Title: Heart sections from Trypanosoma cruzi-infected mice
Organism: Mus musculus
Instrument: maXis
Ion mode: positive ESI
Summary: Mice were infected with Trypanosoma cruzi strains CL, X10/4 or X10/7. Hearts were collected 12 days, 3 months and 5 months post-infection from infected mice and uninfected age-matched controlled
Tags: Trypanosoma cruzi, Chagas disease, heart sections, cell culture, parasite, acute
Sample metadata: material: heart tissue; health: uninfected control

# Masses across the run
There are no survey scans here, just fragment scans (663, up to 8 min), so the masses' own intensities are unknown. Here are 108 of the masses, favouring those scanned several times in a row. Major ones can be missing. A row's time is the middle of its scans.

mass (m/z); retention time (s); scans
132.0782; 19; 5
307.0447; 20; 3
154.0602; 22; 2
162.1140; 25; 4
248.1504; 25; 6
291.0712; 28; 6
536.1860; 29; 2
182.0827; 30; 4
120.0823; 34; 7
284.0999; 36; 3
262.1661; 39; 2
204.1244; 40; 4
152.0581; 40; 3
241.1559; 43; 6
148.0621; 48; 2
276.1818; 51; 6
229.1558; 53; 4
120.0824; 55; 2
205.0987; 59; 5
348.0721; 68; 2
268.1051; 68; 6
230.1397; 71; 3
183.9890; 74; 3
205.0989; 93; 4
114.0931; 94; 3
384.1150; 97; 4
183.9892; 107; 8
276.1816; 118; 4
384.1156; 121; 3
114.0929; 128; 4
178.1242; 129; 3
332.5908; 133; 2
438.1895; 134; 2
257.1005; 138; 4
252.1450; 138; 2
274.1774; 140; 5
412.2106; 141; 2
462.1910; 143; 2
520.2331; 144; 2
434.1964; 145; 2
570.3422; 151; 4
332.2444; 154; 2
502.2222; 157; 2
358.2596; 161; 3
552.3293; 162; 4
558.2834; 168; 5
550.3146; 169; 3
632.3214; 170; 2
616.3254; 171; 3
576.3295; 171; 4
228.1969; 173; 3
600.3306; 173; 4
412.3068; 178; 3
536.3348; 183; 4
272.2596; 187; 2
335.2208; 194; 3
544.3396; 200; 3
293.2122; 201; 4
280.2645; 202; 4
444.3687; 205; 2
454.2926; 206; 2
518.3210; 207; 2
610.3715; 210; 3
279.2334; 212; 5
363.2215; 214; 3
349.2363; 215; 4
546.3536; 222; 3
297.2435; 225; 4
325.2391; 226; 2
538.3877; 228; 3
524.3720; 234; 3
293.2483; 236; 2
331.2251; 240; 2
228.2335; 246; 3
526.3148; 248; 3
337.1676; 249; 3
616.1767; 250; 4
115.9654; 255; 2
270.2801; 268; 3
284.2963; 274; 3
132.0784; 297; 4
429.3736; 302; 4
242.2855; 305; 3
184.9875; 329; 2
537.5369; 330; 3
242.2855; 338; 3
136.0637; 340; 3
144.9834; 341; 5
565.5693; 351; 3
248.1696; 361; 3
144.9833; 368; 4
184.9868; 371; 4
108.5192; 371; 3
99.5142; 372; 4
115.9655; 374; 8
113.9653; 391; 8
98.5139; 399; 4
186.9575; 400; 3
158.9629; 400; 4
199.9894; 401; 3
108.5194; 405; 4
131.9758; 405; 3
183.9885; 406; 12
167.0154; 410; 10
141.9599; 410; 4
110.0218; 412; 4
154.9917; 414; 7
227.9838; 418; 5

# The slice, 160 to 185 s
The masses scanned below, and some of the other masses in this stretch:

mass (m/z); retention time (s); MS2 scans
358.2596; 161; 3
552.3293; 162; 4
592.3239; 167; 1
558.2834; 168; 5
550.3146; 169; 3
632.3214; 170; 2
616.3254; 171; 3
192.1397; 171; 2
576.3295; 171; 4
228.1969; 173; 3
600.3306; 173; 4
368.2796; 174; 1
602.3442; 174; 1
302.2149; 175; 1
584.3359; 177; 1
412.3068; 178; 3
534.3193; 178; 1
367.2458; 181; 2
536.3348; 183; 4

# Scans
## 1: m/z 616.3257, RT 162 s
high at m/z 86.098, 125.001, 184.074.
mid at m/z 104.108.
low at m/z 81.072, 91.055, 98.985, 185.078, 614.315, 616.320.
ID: A weak lead: LPC 22:6;O3, C30H50NO10P, [M+H]+. Estimated probability 0.65.
Peaks: m/z 86.098 C5H12N+ | m/z 104.108 C5H14NO+ | m/z 125.001 C2H6O4P+ | m/z 184.074 C5H15NO4P+

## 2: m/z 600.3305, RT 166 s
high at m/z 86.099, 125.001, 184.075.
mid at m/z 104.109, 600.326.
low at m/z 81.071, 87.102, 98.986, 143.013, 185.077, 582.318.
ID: Likely formula C30H50NO9P ([M+H]+, ion C30H51NO9P+). Estimated probability 0.72. Class: Glycerophospholipids.
Peaks: m/z 86.099 C5H12N+ | m/z 98.986 H4O4P+ | m/z 104.109 C5H14NO+ | m/z 125.001 C2H6O4P+ | m/z 184.075 C5H15NO4P+

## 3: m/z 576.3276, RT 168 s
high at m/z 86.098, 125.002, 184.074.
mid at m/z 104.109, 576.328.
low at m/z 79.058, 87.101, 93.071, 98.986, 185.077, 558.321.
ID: Likely formula C28H50NO9P ([M+H]+, ion C28H51NO9P+). Estimated probability 0.94. Class: Glycerophospholipids.
Peaks: m/z 86.098 C5H12N+ | m/z 93.071 C7H9+ | m/z 98.986 H4O4P+ | m/z 104.109 C5H14NO+ | m/z 125.002 C2H6O4P+ | m/z 184.074 C5H15NO4P+ | m/z 558.321 C28H49NO8P+ (H2O lost)

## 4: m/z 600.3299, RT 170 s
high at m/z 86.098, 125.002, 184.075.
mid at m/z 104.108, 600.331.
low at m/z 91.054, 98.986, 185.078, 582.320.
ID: Likely formula C30H50NO9P ([M+H]+, ion C30H51NO9P+). Estimated probability 0.72. Class: Glycerophospholipids.
Peaks: m/z 86.098 C5H12N+ | m/z 98.986 H4O4P+ | m/z 104.108 C5H14NO+ | m/z 125.002 C2H6O4P+ | m/z 184.075 C5H15NO4P+ | m/z 600.331 precursor

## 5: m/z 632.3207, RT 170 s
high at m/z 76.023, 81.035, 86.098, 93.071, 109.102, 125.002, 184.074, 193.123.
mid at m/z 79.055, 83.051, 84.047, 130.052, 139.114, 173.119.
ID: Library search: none. No confident formula. Small ions: 86.098 C5H12N+.

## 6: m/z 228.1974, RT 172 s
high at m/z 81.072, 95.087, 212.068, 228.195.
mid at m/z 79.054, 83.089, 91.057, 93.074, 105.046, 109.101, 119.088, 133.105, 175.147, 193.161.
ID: Best ion formula, uncertain: C13H26NO2+. Estimated probability 0.80.
Peaks: m/z 79.054 C6H7+ | m/z 81.072 C6H9+ (C7H17NO2 lost) | m/z 91.057 C7H7+ | m/z 95.087 C7H11+ (C6H15NO2 lost) | m/z 109.101 C8H13+ (C5H13NO2 lost) | m/z 119.088 C9H11+ | m/z 193.161 C13H21O+ (H2O + NH3 lost)

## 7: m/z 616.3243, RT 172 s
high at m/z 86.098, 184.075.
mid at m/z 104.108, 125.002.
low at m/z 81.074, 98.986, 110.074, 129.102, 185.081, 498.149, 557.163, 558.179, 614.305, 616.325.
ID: Likely formula C30H50NO10P ([M+H]+, ion C30H51NO10P+). Estimated probability 0.70.
Peaks: m/z 86.098 C5H12N+ | m/z 98.986 H4O4P+ | m/z 104.108 C5H14NO+ | m/z 125.002 C2H6O4P+ | m/z 184.075 C5H15NO4P+ | m/z 185.081 C9H13O4+ | m/z 616.325 precursor
Structure candidates for C30H50NO10P [M+H]+, most likely first: CCCCCC(O)C=CC1C(=O)C=CC1CC=CCCCC(=O)OC(COC(C)=O)COP(=O)([O-])OCC[N+](C)(C)C (6%) | CCCCCC(O)C=CC1C(=O)C=CC1CC=CCCCC(=O)OCC(COP(=O)([O-])OCC[N+](C)(C)C)OC(C)=O (6%) | something else (88%)

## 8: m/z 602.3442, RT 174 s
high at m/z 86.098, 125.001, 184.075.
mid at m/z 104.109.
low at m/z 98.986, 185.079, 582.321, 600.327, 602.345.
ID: Probably PC 22:4;O, C30H52NO9P, as [M+H]+. Estimated probability 0.74.
Peaks: m/z 86.098 C5H12N+ | m/z 98.986 H4O4P+ | m/z 104.109 C5H14NO+ | m/z 125.001 C2H6O4P+ | m/z 184.075 C5H15NO4P+ | m/z 602.345 precursor

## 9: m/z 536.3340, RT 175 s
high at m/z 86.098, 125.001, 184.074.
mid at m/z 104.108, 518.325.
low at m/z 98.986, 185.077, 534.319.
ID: Likely formula C26H50NO8P ([M+H]+, ion C26H51NO8P+). Estimated probability 0.99. Class: Glycerophospholipids.
Peaks: m/z 86.098 C5H12N+ | m/z 98.986 H4O4P+ | m/z 104.108 C5H14NO+ | m/z 125.001 C2H6O4P+ | m/z 184.074 C5H15NO4P+ | m/z 518.325 C26H49NO7P+ (H2O lost)

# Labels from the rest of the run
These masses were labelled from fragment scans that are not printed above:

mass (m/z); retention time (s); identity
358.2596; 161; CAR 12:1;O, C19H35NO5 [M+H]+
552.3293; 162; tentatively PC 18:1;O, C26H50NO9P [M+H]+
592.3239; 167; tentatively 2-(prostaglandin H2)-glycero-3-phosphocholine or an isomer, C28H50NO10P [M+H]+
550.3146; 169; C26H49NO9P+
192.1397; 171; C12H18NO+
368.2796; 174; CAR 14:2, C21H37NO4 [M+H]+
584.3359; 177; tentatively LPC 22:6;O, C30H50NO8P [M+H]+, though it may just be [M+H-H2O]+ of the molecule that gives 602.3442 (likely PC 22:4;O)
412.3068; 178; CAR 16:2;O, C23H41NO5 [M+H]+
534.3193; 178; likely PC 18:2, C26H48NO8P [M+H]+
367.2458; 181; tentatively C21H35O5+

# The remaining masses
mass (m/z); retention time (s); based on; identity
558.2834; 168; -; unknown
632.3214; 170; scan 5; unknown
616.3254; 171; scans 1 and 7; tentatively LPC 22:6;O3, C30H50NO10P [M+H]+
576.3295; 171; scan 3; probably C28H50NO9P [M+H]+
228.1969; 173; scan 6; tentatively C13H26NO2+
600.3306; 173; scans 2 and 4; probably C30H50NO9P [M+H]+
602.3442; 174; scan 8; likely PC 22:4;O, C30H52NO9P [M+H]+
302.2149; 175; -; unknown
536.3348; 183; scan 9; probably C26H50NO8P [M+H]+